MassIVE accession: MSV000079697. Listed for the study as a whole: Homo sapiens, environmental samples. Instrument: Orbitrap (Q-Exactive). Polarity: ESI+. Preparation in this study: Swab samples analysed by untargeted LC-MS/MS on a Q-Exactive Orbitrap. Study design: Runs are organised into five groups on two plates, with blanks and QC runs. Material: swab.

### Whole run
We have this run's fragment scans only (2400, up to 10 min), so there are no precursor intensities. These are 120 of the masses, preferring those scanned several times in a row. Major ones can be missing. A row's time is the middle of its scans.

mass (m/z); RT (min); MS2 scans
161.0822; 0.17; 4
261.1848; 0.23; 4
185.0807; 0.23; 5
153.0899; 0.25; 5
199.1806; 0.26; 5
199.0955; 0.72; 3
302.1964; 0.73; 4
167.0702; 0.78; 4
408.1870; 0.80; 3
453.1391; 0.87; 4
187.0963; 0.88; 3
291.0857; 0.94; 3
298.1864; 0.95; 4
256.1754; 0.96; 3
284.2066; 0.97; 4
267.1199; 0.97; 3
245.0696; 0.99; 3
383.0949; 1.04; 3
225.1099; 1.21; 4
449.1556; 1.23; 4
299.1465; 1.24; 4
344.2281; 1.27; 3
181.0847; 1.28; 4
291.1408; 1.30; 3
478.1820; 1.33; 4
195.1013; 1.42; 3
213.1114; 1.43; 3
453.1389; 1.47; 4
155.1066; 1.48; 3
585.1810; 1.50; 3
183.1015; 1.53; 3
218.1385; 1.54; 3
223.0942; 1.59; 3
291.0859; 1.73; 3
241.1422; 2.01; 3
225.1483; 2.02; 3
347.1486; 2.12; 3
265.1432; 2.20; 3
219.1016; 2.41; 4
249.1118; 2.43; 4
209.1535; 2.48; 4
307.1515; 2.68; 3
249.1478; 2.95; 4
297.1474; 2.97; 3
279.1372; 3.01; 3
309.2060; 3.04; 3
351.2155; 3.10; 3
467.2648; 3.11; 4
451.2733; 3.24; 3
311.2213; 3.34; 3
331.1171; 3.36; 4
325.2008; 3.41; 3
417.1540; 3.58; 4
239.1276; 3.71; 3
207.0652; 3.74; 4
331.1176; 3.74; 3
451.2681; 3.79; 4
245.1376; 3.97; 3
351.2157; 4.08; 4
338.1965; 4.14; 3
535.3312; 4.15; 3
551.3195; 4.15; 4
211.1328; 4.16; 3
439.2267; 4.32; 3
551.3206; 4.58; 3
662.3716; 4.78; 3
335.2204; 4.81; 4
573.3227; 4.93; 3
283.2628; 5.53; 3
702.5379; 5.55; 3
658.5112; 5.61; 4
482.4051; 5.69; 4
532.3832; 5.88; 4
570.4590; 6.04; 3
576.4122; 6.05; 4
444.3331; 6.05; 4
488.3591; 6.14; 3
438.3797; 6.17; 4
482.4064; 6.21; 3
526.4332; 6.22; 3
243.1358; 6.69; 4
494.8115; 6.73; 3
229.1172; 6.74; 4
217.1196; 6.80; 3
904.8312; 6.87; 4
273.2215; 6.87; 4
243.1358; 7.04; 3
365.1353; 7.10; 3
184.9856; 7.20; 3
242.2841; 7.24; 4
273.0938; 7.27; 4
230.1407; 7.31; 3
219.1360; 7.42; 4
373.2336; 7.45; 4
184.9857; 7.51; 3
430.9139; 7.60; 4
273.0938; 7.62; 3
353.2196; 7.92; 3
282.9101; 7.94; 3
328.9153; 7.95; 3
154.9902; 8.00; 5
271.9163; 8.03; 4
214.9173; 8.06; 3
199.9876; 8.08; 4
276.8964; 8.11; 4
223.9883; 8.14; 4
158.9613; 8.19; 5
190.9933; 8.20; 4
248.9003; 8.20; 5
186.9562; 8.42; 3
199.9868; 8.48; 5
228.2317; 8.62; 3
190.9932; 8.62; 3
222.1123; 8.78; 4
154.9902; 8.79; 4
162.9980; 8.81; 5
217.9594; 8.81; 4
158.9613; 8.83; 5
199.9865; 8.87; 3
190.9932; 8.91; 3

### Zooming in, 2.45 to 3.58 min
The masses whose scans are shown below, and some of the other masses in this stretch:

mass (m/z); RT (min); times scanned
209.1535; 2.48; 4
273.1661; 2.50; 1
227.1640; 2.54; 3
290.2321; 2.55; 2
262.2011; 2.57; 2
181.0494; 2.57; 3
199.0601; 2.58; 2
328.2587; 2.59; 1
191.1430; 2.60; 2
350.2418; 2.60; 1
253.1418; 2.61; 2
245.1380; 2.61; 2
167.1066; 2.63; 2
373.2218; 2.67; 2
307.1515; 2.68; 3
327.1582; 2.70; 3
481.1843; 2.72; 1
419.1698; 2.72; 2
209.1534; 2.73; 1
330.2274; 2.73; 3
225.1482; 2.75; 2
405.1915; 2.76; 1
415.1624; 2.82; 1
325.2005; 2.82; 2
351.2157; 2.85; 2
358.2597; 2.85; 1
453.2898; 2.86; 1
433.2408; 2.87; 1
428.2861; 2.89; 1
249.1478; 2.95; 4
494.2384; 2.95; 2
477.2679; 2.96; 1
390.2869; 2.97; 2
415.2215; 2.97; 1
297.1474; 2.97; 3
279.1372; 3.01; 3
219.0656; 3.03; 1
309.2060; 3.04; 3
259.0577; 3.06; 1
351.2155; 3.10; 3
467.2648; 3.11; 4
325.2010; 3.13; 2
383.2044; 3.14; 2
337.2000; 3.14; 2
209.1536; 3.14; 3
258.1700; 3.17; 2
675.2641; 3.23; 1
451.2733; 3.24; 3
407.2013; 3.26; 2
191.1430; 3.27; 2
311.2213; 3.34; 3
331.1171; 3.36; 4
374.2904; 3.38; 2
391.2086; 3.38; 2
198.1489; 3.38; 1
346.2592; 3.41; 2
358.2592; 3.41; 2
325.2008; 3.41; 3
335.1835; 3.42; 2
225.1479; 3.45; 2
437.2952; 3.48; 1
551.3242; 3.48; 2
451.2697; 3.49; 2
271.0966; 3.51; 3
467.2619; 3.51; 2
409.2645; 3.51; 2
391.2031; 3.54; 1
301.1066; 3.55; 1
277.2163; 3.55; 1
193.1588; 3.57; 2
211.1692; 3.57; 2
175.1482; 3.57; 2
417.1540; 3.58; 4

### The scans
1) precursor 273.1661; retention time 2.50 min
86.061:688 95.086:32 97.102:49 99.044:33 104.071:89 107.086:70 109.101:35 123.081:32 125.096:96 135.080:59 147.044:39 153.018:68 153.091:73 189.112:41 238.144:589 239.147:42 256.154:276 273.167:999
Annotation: Fragments with one fitting formula: 109.101 C8H13+, 107.086 C8H11+, 97.102 C7H13+.

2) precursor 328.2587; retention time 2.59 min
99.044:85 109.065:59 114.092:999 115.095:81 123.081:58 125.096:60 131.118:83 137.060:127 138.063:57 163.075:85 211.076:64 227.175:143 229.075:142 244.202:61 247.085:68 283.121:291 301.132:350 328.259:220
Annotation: Fragments with one fitting formula: 131.118 C6H15N2O+, 114.092 C6H12NO+, 109.065 C7H9O+, 99.044 C5H7O2+.

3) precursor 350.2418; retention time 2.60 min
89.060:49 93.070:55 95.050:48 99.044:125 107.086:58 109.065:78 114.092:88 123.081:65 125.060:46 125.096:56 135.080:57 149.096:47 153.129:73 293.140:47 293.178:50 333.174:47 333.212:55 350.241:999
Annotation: C17H33N3NaO3+; most likely C17H33N3O3 as [M+Na]+. No structure assigned. Likely class: Fatty Acyls. This ion alone may not settle the call.
Peaks:
  m/z 350.241 C17H33N3NaO3+ precursor
  m/z 125.060 C7H9O2+
  m/z 114.092 C6H12NO+
  m/z 109.065 C7H9O+
  m/z 107.086 C8H11+
  m/z 99.044 C5H7O2+
  m/z 95.050 C6H7O+
  m/z 93.070 C7H9+

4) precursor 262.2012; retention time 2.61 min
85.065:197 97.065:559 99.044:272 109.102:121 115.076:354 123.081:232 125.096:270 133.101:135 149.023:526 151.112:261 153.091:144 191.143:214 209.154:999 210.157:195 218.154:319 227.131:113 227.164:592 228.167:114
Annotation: C13H28NO4+; most likely C13H24O4 as [M+NH4]+. No structure assigned.
Peaks:
  m/z 227.164 C13H23O3+
  m/z 209.154 C13H21O2+
  m/z 191.143 C13H19O+
  m/z 151.112 C10H15O+
  m/z 133.101 C10H13+
  m/z 115.076 C6H11O2+
  m/z 109.102 C8H13+
  m/z 99.044 C5H7O2+
  m/z 97.065 C6H9O+
  m/z 85.065 C5H9O+

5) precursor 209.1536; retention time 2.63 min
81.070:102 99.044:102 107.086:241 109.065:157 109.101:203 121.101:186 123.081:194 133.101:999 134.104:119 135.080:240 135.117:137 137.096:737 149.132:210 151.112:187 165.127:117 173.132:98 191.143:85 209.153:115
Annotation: The ion is C13H21O2+.
Peaks:
  m/z 209.153 C13H21O2+ precursor
  m/z 191.143 C13H19O+
  m/z 173.132 C13H17+
  m/z 165.127 C11H17O+
  m/z 151.112 C10H15O+
  m/z 149.132 C11H17+
  m/z 137.096 C9H13O+
  m/z 135.117 C10H15+
  m/z 133.101 C10H13+
  m/z 109.101 C8H13+
  m/z 109.065 C7H9O+
  m/z 107.086 C8H11+
  m/z 99.044 C5H7O2+
  m/z 81.070 C6H9+

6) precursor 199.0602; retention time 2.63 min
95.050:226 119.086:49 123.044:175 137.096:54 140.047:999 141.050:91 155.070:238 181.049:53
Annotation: [M+H]+, C9H10O5, COc1cc(C(=O)O)cc(OC)c1O, Syringic acid [level 2].
Peaks:
  m/z 181.049 C9H9O4+
  m/z 155.070 C8H11O3+
  m/z 140.047 C7H8O3+•
  m/z 123.044 C7H7O2+
  m/z 95.050 C6H7O+

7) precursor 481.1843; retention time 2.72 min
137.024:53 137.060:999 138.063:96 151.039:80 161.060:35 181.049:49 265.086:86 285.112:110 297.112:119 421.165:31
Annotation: C27H29O8+; most likely C27H28O8 as [M+H]+. No structure assigned.
Peaks:
  m/z 297.112 C18H17O4+
  m/z 285.112 C17H17O4+
  m/z 265.086 C17H13O3+
  m/z 181.049 C9H9O4+
  m/z 151.039 C8H7O3+
  m/z 137.060 C8H9O2+
  m/z 137.024 C7H5O3+

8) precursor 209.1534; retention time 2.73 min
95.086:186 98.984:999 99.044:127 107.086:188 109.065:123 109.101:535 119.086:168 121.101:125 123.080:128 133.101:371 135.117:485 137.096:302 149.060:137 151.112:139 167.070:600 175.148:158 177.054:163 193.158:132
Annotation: The ion is C13H21O2+.
Peaks:
  m/z 151.112 C10H15O+
  m/z 137.096 C9H13O+
  m/z 135.117 C10H15+
  m/z 133.101 C10H13+
  m/z 119.086 C9H11+
  m/z 109.101 C8H13+
  m/z 109.065 C7H9O+
  m/z 107.086 C8H11+
  m/z 99.044 C5H7O2+
  m/z 95.086 C7H11+

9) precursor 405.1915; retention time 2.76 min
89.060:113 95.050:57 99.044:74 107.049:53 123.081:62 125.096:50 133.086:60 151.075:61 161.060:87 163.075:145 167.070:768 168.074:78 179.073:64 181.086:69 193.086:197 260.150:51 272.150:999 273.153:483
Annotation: Best ion formula, uncertain: C22H29O7+.

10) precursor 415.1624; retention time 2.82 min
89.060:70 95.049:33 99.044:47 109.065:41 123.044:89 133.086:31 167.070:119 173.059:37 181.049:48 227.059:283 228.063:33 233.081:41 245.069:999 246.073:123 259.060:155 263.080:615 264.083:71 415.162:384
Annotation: Fragments with one fitting formula: 123.044 C7H7O2+, 89.060 C4H9O2+. Tentative formulas, best first: C23H24N2NaO4+, score 0.12.

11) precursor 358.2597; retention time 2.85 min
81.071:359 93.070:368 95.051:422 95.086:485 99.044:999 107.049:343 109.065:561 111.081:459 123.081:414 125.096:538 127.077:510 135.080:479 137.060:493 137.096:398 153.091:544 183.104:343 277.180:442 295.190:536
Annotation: Best ion formula, uncertain: C19H36NO5+. This scan alone may not settle the call.
Peaks:
  m/z 295.190 C17H27O4+
  m/z 277.180 C17H25O3+
  m/z 183.104 C13H13N+•
  m/z 153.091 C9H13O2+
  m/z 137.096 C9H13O+
  m/z 137.060 C8H9O2+
  m/z 111.081 C7H11O+
  m/z 109.065 C7H9O+
  m/z 107.049 C7H7O+
  m/z 99.044 C5H7O2+
  m/z 95.086 C7H11+
  m/z 93.070 C7H9+
  m/z 81.071 C6H9+

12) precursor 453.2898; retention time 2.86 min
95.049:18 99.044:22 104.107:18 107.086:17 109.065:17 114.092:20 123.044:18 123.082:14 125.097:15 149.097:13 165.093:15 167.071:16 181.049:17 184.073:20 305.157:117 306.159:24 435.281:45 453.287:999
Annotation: Fragments with one fitting formula: 123.044 C7H7O2+, 114.092 C6H12NO+, 109.065 C7H9O+, 107.086 C8H11+, 104.107 C5H14NO+, 99.044 C5H7O2+, 95.049 C6H7O+.

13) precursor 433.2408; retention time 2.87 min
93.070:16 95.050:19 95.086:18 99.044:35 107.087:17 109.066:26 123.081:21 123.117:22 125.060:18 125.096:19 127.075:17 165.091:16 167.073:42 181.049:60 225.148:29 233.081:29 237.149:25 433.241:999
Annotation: Best ion formula, uncertain: C19H38NaO9+. This ion alone may not settle the call.
Peaks:
  m/z 433.241 C19H38NaO9+ precursor
  m/z 237.149 C14H21O3+
  m/z 225.148 C13H21O3+
  m/z 181.049 C9H9O4+
  m/z 165.091 C10H13O2+
  m/z 127.075 C7H11O2+
  m/z 125.060 C7H9O2+
  m/z 123.117 C9H15+
  m/z 99.044 C5H7O2+
  m/z 95.086 C7H11+
  m/z 95.050 C6H7O+
  m/z 93.070 C7H9+

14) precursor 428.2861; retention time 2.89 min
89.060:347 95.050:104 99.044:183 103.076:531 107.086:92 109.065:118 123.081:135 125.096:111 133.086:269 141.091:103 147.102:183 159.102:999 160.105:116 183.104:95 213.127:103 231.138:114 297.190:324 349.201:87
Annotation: Best ion formula, uncertain: C19H42NO9+. This scan alone may not settle the call.
Peaks:
  m/z 297.190 C13H29O7+
  m/z 231.138 C15H19O2+
  m/z 213.127 C15H17O+
  m/z 159.102 C8H15O3+
  m/z 147.102 C7H15O3+
  m/z 141.091 C8H13O2+
  m/z 133.086 C6H13O3+
  m/z 109.065 C7H9O+
  m/z 107.086 C8H11+
  m/z 103.076 C5H11O2+
  m/z 99.044 C5H7O2+
  m/z 95.050 C6H7O+
  m/z 89.060 C4H9O2+
Structure candidates for C19H38O9 [M+NH4]+, most likely first:
  C=CCOCCOCCOCCOCCOCCOCCOCCOCCO, p=0.27
  none of these, p=0.73

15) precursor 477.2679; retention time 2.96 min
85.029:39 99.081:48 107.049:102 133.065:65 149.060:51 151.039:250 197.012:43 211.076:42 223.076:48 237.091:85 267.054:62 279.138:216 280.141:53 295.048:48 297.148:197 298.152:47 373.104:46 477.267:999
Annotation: Fragments with one fitting formula: 107.049 C7H7O+, 99.081 C6H11O+, 85.029 C4H5O2+.

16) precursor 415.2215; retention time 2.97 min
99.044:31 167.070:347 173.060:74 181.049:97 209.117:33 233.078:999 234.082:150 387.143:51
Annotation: No confident match or formula.

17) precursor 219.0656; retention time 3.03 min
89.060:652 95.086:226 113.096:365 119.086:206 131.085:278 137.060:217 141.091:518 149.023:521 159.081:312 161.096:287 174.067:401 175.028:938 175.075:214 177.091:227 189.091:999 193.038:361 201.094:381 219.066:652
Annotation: Best ion formula, uncertain: C12H11O4+. The call may need more than this one scan.

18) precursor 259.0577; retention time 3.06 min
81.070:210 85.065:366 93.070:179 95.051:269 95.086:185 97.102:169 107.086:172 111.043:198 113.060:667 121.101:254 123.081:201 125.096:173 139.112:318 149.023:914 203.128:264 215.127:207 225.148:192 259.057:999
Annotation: C12H12NaO5+; most likely C12H12O5 as [M+Na]+. No structure assigned.
Peaks:
  m/z 259.057 C12H12NaO5+ precursor
  m/z 149.023 C8H5O3+
  m/z 113.060 C6H9O2+
  m/z 111.043 C6H7O2+
  m/z 107.086 C8H11+
  m/z 93.070 C7H9+
  m/z 85.065 C5H9O+
  m/z 81.070 C6H9+

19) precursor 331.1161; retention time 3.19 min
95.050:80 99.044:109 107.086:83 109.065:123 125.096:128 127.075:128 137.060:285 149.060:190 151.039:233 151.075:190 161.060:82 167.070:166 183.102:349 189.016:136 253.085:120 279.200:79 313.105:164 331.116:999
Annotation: Best ion formula, uncertain: C18H19O6+.
Peaks:
  m/z 331.116 C18H19O6+ precursor
  m/z 253.085 C16H13O3+
  m/z 183.102 C10H15O3+
  m/z 167.070 C9H11O3+
  m/z 161.060 C10H9O2+
  m/z 151.075 C9H11O2+
  m/z 151.039 C8H7O3+
  m/z 149.060 C9H9O2+
  m/z 137.060 C8H9O2+
  m/z 127.075 C7H11O2+
  m/z 109.065 C7H9O+
  m/z 107.086 C8H11+
  m/z 99.044 C5H7O2+
  m/z 95.050 C6H7O+

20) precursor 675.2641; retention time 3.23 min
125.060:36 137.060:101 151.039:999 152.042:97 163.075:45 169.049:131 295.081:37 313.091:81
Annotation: Tentatively COc1cc(CC(CO)C(CO)Cc2ccc(OC3OC(COC(=O)c4ccc(O)c(OC)c4)C(O)C(O)C3O)c(OC)c2)ccc1O or a related isomer (C34H42O14, [M+H]+). Likely class: Lignan glycosides.
Peaks:
  m/z 313.091 C14H17O8+
  m/z 169.049 C8H9O4+
  m/z 163.075 C10H11O2+
  m/z 151.039 C8H7O3+
  m/z 137.060 C8H9O2+
Structure candidates for C34H42O14 [M+H]+, most likely first:
  COc1cc(CC(CO)C(CO)Cc2ccc(OC3OC(COC(=O)c4ccc(O)c(OC)c4)C(O)C(O)C3O)c(OC)c2)ccc1O, p=0.41
  none of these, p=0.59

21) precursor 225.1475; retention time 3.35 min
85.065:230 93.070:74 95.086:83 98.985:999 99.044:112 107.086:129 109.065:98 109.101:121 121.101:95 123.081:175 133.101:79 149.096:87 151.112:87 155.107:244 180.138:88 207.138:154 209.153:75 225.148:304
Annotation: C13H21O3+; most likely C13H20O3 as [M+H]+. No structure assigned.
Peaks:
  m/z 225.148 C13H21O3+ precursor
  m/z 207.138 C13H19O2+
  m/z 155.107 C9H15O2+
  m/z 151.112 C10H15O+
  m/z 133.101 C10H13+
  m/z 109.101 C8H13+
  m/z 109.065 C7H9O+
  m/z 107.086 C8H11+
  m/z 99.044 C5H7O2+
  m/z 95.086 C7H11+
  m/z 93.070 C7H9+
  m/z 85.065 C5H9O+

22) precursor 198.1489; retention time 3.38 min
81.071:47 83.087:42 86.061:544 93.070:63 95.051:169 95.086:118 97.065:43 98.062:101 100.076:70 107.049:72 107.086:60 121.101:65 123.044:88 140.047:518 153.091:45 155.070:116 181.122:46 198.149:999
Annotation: Best ion formula, uncertain: C11H20NO2+. The call may need more than this one scan.
Peaks:
  m/z 198.149 C11H20NO2+ precursor
  m/z 181.122 C11H17O2+
  m/z 153.091 C9H13O2+
  m/z 107.086 C8H11+
  m/z 107.049 C7H7O+
  m/z 100.076 C5H10NO+
  m/z 97.065 C6H9O+
  m/z 95.086 C7H11+
  m/z 93.070 C7H9+
  m/z 86.061 C4H8NO+

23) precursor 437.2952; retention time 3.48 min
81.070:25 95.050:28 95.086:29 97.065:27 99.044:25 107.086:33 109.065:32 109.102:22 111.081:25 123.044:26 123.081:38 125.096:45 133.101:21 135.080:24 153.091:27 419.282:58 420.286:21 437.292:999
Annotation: Fragments with one fitting formula: 133.101 C10H13+, 123.044 C7H7O2+, 111.081 C7H11O+, 109.102 C8H13+, 109.065 C7H9O+, 107.086 C8H11+, 99.044 C5H7O2+, 97.065 C6H9O+, 95.086 C7H11+, 95.050 C6H7O+, 81.070 C6H9+.

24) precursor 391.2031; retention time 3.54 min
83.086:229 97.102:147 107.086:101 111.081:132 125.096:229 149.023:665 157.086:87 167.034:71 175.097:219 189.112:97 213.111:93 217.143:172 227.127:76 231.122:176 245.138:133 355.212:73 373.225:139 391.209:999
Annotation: Fragments with one fitting formula: 157.086 C8H13O3+, 111.081 C7H11O+, 107.086 C8H11+, 97.102 C7H13+, 83.086 C6H11+.

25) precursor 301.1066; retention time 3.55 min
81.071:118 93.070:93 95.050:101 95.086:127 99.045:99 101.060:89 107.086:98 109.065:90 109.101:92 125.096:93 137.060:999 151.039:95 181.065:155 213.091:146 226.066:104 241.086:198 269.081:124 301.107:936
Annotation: Best ion formula, uncertain: C17H17O5+.
Peaks:
  m/z 301.107 C17H17O5+ precursor
  m/z 269.081 C16H13O4+
  m/z 241.086 C15H13O3+
  m/z 213.091 C14H13O2+
  m/z 181.065 C13H9O+
  m/z 151.039 C8H7O3+
  m/z 137.060 C8H9O2+
  m/z 109.065 C7H9O+
  m/z 107.086 C8H11+
  m/z 101.060 C5H9O2+
  m/z 99.045 C5H7O2+
  m/z 95.086 C7H11+
  m/z 95.050 C6H7O+
  m/z 93.070 C7H9+
Structure candidates for C17H16O5 [M+H]+, most likely first:
  2,3-bis(4-hydroxy-3-methoxyphenyl)prop-2-enal, COc1cc(C=C(C=O)c2ccc(O)c(OC)c2)ccc1O, p=0.08
  COc1cc(C=Cc2cc(C=O)c(O)c(OC)c2)ccc1O, p=0.04
  none of these, p=0.88

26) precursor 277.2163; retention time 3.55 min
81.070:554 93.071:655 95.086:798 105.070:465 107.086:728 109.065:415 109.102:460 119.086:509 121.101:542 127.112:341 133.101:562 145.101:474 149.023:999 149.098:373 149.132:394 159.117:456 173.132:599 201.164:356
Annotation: The ion is C18H29O2+.
Peaks:
  m/z 201.164 C15H21+
  m/z 173.132 C13H17+
  m/z 159.117 C12H15+
  m/z 149.132 C11H17+
  m/z 145.101 C11H13+
  m/z 133.101 C10H13+
  m/z 127.112 C8H15O+
  m/z 119.086 C9H11+
  m/z 109.102 C8H13+
  m/z 109.065 C7H9O+
  m/z 107.086 C8H11+
  m/z 105.070 C8H9+
  m/z 95.086 C7H11+
  m/z 81.070 C6H9+

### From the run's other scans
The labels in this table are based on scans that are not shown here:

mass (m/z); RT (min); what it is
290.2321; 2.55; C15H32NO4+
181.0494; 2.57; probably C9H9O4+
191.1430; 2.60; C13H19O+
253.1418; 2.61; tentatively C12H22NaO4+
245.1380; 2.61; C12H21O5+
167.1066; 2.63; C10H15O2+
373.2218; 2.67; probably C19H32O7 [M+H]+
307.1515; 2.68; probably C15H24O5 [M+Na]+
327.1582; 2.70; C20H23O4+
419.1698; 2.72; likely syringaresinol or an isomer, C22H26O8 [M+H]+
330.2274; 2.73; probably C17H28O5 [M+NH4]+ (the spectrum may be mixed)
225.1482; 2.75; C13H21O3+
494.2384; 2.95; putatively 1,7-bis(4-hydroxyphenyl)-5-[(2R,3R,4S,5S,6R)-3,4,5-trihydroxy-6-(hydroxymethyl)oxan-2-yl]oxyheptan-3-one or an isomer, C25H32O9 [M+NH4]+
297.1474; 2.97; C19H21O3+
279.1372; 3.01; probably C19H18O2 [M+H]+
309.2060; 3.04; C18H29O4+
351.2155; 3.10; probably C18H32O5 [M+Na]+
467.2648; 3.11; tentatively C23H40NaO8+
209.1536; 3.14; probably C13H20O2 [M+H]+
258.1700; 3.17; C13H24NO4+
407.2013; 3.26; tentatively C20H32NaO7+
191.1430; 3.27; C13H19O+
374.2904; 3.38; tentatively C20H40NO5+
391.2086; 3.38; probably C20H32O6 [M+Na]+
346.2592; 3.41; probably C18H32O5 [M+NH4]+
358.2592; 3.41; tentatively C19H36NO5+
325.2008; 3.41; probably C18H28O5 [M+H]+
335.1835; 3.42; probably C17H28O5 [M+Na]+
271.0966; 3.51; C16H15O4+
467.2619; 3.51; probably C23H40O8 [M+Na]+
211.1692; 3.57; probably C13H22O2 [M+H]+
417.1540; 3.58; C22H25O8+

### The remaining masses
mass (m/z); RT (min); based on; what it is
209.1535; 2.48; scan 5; C13H21O2+
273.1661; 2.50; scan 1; unknown
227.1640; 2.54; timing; probably [M+H-H2O]+ of the molecule that gives 262.2011 (C13H24O4)
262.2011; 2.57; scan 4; probably C13H24O4 [M+NH4]+
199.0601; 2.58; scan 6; putatively Syringic acid, C9H10O5 [M+H]+
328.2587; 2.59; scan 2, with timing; probably [M+H]+ of the molecule that gives 350.2418 (C17H33N3O3)
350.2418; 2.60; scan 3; probably C17H33N3O3 [M+Na]+
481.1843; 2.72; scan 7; probably C27H28O8 [M+H]+
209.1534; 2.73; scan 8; C13H21O2+
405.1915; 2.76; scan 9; tentatively C22H29O7+
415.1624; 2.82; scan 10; unknown
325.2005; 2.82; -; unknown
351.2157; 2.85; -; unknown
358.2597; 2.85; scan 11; tentatively C19H36NO5+
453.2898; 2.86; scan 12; unknown
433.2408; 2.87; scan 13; tentatively C19H38NaO9+
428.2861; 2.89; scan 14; tentatively C19H42NO9+
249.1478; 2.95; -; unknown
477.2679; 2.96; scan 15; unknown
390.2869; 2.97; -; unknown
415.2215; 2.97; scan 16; unknown
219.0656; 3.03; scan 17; tentatively C12H11O4+
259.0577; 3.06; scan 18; probably C12H12O5 [M+Na]+
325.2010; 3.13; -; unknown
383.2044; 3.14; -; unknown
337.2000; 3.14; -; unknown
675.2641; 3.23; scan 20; tentatively COc1cc(CC(CO)C(CO)Cc2ccc(OC3OC(COC(=O)c4ccc(O)c(OC)c4)C(O)C(O)C3O)c(OC)c2)ccc1O or an isomer, C34H42O14 [M+H]+
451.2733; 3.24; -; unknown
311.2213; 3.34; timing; probably [M+H-H2O]+ of the molecule that gives 346.2592 (C18H32O5)
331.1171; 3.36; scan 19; tentatively C18H19O6+
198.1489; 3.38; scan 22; tentatively C11H20NO2+
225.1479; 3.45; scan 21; probably C13H20O3 [M+H]+
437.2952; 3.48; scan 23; unknown
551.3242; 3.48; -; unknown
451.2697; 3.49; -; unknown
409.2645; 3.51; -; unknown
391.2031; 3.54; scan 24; unknown
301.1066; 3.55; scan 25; tentatively C17H17O5+
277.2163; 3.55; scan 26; C18H29O2+
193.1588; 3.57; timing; probably [M+H-H2O]+ of the molecule that gives 211.1692 (C13H22O2)
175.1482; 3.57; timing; probably [M+H-2H2O]+ of the molecule that gives 211.1692 (C13H22O2)

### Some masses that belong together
- At 2.57 min, 2 masses probably come from one molecule, C13H24O4: 262.2011 [M+NH4]+ and 227.1640 [M+H-H2O]+.
- At 2.60 min, 2 masses probably come from one molecule, C17H33N3O3: 350.2418 [M+Na]+ and 328.2587 [M+H]+.
- At 3.41 min, 2 masses probably come from one molecule, C18H32O5: 346.2592 [M+NH4]+ and 311.2213 [M+H-H2O]+.
- At 3.57 min, 3 masses probably come from one molecule, C13H22O2: 211.1692 [M+H]+, 193.1588 [M+H-H2O]+ and 175.1482 [M+H-2H2O]+.